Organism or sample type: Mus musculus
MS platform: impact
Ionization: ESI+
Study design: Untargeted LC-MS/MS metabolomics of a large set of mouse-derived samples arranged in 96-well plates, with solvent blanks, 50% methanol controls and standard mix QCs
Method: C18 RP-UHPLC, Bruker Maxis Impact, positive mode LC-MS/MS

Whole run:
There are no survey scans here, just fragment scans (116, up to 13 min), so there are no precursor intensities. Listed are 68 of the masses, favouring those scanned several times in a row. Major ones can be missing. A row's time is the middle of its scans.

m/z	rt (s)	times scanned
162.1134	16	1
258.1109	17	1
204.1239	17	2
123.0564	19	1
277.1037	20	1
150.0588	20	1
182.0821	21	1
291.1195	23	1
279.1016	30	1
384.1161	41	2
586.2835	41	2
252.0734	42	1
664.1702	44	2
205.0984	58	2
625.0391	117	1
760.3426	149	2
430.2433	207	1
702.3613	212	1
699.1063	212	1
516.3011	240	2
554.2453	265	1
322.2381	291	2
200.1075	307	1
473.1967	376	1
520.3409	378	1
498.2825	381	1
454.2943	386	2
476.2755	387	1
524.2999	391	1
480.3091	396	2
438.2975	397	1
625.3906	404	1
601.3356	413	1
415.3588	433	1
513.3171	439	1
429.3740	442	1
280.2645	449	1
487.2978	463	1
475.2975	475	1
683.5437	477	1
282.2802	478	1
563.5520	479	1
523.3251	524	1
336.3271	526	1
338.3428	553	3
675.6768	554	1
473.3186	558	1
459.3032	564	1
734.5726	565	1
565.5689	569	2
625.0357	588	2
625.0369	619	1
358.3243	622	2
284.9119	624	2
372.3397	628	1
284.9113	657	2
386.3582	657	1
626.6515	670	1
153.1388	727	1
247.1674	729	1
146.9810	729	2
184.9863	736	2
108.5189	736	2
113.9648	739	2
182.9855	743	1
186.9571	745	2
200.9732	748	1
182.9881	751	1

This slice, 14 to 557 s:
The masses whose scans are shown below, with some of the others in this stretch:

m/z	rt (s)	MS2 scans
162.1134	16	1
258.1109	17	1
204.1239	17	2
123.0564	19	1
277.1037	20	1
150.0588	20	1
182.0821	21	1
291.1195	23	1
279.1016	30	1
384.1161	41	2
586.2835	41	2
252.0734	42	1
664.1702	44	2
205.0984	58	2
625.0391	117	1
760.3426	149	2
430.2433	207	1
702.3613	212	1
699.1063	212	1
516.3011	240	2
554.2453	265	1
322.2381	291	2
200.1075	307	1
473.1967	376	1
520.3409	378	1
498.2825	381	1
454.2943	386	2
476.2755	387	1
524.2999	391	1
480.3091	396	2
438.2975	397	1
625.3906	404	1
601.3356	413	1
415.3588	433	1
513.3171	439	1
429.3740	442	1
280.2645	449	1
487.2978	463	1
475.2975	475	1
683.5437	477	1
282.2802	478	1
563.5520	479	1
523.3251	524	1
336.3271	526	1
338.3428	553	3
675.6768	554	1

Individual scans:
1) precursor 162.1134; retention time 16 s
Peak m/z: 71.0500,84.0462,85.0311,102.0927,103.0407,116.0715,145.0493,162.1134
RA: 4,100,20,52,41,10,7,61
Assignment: Ion formula probably C7H16NO3+. A better scan would help confirm this. Some main peaks are unassigned, so the spectrum may be mixed.

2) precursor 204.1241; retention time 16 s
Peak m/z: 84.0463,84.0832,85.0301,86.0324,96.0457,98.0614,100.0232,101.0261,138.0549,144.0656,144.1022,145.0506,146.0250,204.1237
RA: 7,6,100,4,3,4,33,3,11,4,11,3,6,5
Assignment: Ion formula C9H18NO4+; adduct and structure open. A better scan would help confirm this. Some main peaks are unassigned, so the spectrum may be mixed.

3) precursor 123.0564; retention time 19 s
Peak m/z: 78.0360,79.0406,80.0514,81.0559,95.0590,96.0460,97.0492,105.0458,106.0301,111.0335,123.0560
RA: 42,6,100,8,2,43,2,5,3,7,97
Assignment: Neutral losses: HCN to 96.0460, HNCO to 80.0514, CH3NO to 78.0360. No confident formula. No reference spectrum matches.

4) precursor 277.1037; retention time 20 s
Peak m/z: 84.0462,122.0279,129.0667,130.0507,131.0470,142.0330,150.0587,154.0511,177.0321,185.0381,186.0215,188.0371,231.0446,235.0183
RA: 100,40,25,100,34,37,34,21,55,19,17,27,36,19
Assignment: Ion formula C10H17N2O7+; adduct and structure open. A better scan would help confirm this. Some main peaks are unassigned, so the spectrum may be mixed.

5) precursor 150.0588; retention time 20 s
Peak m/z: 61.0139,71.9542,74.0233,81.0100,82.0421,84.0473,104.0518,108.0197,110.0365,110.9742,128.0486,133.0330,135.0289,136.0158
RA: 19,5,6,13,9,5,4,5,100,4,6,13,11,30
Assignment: Ion formula probably C5H12NO2S+. Some main peaks are unassigned, so the spectrum may be mixed.

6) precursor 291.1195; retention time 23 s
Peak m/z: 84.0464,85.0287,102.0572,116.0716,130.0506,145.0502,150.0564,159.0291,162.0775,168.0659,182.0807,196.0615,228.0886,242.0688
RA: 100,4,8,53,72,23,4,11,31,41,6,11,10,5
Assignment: Likely formula C11H18N2O7 ([M+H]+, ion C11H19N2O7+). Likely class: Carboxylic acids and derivatives.
Chance of each structure for C11H18N2O7 [M+H]+: COC(=O)CCC(NC(=O)CCC(N)C(=O)O)C(=O)O (in silico), p=0.21; COC(=O)C(N)CCC(=O)NC(CCC(=O)O)C(=O)O, p=0.03; not listed, p=0.76
Peak formulas, by exact mass: 85.0287 C4H5O2+; 116.0716 C5H10NO2+; 130.0506 C5H8NO3+; 145.0502 C6H9O4+; 159.0291 C6H7O5+; 162.0775 C6H12NO4+; 168.0659 C8H10NO3+; 196.0615 C9H10NO4+; 228.0886 C10H14NO5+ loss of CH5NO2

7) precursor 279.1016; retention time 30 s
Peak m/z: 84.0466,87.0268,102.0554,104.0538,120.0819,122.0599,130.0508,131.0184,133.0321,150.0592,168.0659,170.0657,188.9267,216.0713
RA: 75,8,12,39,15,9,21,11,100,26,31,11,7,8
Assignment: Likely gamma-Glutamylmethionine, CSCCC(NC(=O)CCC(N)C(=O)O)C(=O)O (C10H18N2O5S, [M+H]+). Likely class: Carboxylic acids and derivatives.
Chance of each structure for C10H18N2O5S [M+H]+: gamma-Glutamylmethionine, CSCCC(NC(=O)CCC(N)C(=O)O)C(=O)O, p=0.76; not listed, p=0.24
Peak formulas, by exact mass: 87.0268 C4H7S+; 102.0554 C4H8NO2+ from *CCC(N)C(=O)O; 104.0538 C4H10NS+; 120.0819 C8H10N+; 122.0599 C7H8NO+; 130.0508 C5H8NO3+ from *C(=O)CCC(N)C(=O)O; 133.0321 C5H9O2S+ from *C(CCSC)C(=O)O; 150.0592 C5H12NO2S+ from *NC(CCSC)C(=O)O; 168.0659 C8H10NO3+; 216.0713 C9H14NO3S+ loss of CH5NO2

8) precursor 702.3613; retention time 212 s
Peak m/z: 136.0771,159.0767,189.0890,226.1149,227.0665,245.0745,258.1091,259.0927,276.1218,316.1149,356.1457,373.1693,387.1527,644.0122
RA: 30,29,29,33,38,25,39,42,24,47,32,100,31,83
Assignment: Small ions: 136.0771 C8H10NO+. No confident formula. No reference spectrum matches.

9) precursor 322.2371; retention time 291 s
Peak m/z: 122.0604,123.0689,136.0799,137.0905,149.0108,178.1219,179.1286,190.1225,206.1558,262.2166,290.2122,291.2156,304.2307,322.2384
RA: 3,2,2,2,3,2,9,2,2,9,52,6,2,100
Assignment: Likely formula C19H31NO3 ([M+H]+, ion C19H32NO3+). A better scan would help confirm this.
Chance of each structure for C19H31NO3 [M+H]+: Penicolinate D, COC(=O)c1ccc(CCCCCCCCCCC(C)O)cn1, p=0.09; CCCCCCCCC1CCC(O)c2[nH]c(C)c(OC)c(=O)c21, p=0.03; not listed, p=0.88
Peak formulas, by exact mass: 122.0604 C7H8NO+; 206.1558 C13H20NO+; 290.2122 C18H28NO2+ loss of CH4O; 322.2384 precursor

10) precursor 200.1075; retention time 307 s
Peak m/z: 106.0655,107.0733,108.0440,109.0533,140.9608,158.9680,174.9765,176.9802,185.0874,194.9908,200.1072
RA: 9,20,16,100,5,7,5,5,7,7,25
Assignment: Likely formula C13H13NO ([M+H]+, ion C13H14NO+). Likely class: Benzene and substituted derivatives. A better scan would help confirm this.
Peak formulas, by exact mass: 106.0655 C7H8N+ loss of C6H6O; 107.0733 C7H9N+•; 109.0533 C6H7NO+•; 200.1072 precursor

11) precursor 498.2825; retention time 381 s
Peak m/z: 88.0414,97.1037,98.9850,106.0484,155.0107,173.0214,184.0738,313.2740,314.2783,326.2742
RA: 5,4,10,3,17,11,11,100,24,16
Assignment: Ion formula C22H45NO9P+; adduct and structure open. A better scan would help confirm this.

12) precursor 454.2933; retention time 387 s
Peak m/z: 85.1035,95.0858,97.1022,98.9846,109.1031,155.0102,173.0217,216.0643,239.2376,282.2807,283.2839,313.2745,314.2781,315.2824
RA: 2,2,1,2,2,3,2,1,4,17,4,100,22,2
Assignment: Lipid: LPE 16:0 (C21H44NO7P, [M+H]+).
Peak formulas, by exact mass: 239.2376 C16H31O+; 282.2807 C18H36NO+; 313.2745 C19H37O3+

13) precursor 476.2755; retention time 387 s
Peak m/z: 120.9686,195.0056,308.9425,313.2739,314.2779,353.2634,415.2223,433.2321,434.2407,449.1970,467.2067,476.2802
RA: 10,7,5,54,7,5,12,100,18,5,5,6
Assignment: Comes out with scan 12, and the two masses fit one molecule, C21H44NO7P, as [M+H]+ there and [M+Na]+ here. The ion is then C21H44NNaO7P+.

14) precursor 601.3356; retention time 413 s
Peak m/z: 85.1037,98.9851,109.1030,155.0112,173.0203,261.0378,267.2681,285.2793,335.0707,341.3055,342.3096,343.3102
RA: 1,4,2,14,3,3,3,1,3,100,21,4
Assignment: Ion formula C27H54O12P+; adduct and structure open. A better scan would help confirm this.

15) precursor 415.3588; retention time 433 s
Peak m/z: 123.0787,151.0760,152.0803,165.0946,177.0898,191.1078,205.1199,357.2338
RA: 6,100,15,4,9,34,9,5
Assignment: Formula candidates: C28H47O2+, score 0.59. Under C28H47O2+: assigned ions: 191.1078 C12H15O2+, 151.0760 C9H11O2+. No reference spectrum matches.

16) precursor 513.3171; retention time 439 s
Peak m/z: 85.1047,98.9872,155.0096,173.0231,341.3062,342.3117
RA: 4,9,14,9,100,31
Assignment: Tentatively the lipid LPG 18:0 (C24H49O9P, [M+H]+). A better scan would help confirm this.
Peak formulas, by exact mass: 173.0231 C3H10O6P+; 341.3062 C21H41O3+

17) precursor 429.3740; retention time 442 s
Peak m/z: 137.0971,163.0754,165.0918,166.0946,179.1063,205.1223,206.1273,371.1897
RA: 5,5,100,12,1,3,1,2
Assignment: Likely formula C29H48O2 ([M+H]+, ion C29H49O2+). Likely class: Prenol lipids.
Chance of each structure for C29H48O2 [M+H]+: Cc1c(C)c2c(c(C)c1O)CCC(C)(C=CCC(C)CCCC(C)CCCC(C)C)O2, p=0.19; Cc1c(C)c2c(c(C)c1O)CCC(C)(CCCC(C)CCCC(C)CCC1CC1C)O2, p=0.05; C=C(C)C(CCC(C)CCCC(C)C)CCC1(C)CCc2c(C)c(O)c(C)c(C)c2O1, p=0.04; CCCCCCCCCCCCCC=CCC1(C)CCc2c(C)c(O)c(C)c(C)c2O1, p=0.03; not listed, p=0.69
Peak formulas, by exact mass: 137.0971 C9H13O+; 165.0918 C10H13O2+

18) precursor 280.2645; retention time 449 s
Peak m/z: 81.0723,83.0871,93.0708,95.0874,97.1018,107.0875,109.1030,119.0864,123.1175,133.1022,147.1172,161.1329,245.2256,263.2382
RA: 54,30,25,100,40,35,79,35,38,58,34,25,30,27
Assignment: Ion formula C18H34NO+; adduct and structure open. A better scan would help confirm this. Some main peaks are unassigned, so the spectrum may be mixed.

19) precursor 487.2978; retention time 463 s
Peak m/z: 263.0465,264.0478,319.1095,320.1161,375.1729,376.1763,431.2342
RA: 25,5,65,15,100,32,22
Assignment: Ion formula probably C29H44O4P+. A better scan would help confirm this.

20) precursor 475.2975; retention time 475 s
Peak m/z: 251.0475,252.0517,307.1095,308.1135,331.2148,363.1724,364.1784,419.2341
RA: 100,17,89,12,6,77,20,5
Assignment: Ion formula C28H44O4P+; adduct and structure open. A better scan would help confirm this.

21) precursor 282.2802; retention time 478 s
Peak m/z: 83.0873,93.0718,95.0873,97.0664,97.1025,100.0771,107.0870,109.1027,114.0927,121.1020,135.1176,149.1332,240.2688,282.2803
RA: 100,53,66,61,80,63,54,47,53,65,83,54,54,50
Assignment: Ion formula C18H36NO+; adduct and structure open. Likely class: Fatty Acyls.
Peak formulas, by exact mass: 97.0664 C6H9O+; 97.1025 C7H13+; 100.0771 C5H10NO+; 107.0870 C8H11+; 109.1027 C8H13+; 114.0927 C6H12NO+; 121.1020 C9H13+; 135.1176 C10H15+; 149.1332 C11H17+; 282.2803 precursor

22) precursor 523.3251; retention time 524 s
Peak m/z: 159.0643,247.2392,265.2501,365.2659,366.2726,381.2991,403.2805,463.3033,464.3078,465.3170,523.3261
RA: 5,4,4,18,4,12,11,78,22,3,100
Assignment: Ion formula probably C27H48NaO8+. A better scan would help confirm this.

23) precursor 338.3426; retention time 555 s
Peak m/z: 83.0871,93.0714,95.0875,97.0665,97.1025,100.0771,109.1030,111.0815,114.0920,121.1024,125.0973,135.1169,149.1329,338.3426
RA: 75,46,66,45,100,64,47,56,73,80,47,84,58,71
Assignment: Likely formula C22H43NO ([M+H]+, ion C22H44NO+). Likely class: Fatty Acyls.
Peak formulas, by exact mass: 93.0714 C7H9+; 97.1025 C7H13+; 100.0771 C5H10NO+; 111.0815 C7H11O+; 114.0920 C6H12NO+; 121.1024 C9H13+; 125.0973 C8H13O+; 135.1169 C10H15+; 149.1329 C11H17+; 338.3426 precursor

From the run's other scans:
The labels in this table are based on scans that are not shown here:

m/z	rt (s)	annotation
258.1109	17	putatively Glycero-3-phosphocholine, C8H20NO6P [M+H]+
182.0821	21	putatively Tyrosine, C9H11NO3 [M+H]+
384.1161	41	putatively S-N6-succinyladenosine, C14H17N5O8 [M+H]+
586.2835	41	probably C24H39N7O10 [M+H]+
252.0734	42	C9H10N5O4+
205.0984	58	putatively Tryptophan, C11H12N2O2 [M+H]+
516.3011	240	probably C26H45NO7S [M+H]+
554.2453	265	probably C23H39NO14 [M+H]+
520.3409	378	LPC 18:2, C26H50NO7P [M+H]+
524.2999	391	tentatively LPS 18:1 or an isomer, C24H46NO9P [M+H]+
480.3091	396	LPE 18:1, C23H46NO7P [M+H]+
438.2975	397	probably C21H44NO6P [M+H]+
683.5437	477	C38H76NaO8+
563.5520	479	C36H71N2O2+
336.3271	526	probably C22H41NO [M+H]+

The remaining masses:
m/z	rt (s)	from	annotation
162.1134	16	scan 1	tentatively C7H16NO3+ (the spectrum may be mixed)
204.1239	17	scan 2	probably C9H18NO4+ (the spectrum may be mixed)
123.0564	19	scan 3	unlabelled
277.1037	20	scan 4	probably C10H17N2O7+ (the spectrum may be mixed)
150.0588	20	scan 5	tentatively C5H12NO2S+ (the spectrum may be mixed)
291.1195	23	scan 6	probably C11H18N2O7 [M+H]+
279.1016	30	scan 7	likely gamma-Glutamylmethionine, C10H18N2O5S [M+H]+
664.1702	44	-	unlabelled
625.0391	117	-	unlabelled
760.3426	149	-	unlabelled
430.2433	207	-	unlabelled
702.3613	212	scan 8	unlabelled
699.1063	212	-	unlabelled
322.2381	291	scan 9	probably C19H31NO3 [M+H]+
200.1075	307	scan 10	probably C13H13NO [M+H]+
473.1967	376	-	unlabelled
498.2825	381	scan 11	probably C22H45NO9P+
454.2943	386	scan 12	LPE 16:0, C21H44NO7P [M+H]+
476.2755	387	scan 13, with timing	probably [M+Na]+ of the molecule that gives 454.2943 (LPE 16:0)
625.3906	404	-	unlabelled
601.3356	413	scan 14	probably C27H54O12P+
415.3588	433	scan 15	unlabelled
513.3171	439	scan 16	tentatively LPG 18:0, C24H49O9P [M+H]+
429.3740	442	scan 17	probably C29H48O2 [M+H]+
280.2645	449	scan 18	probably C18H34NO+ (the spectrum may be mixed)
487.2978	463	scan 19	tentatively C29H44O4P+
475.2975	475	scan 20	probably C28H44O4P+
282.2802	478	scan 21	C18H36NO+
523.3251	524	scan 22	tentatively C27H48NaO8+
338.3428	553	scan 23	probably C22H43NO [M+H]+
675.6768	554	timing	probably [2M+H]+ of the molecule that gives 338.3428 (C22H43NO)

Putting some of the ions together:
- At 386 s, 2 masses probably come from one molecule, LPE 16:0 (C21H44NO7P): 454.2943 [M+H]+ and 476.2755 [M+Na]+.
- At 553 s, 2 masses probably come from one molecule, C22H43NO: 338.3428 [M+H]+ and 675.6768 [2M+H]+.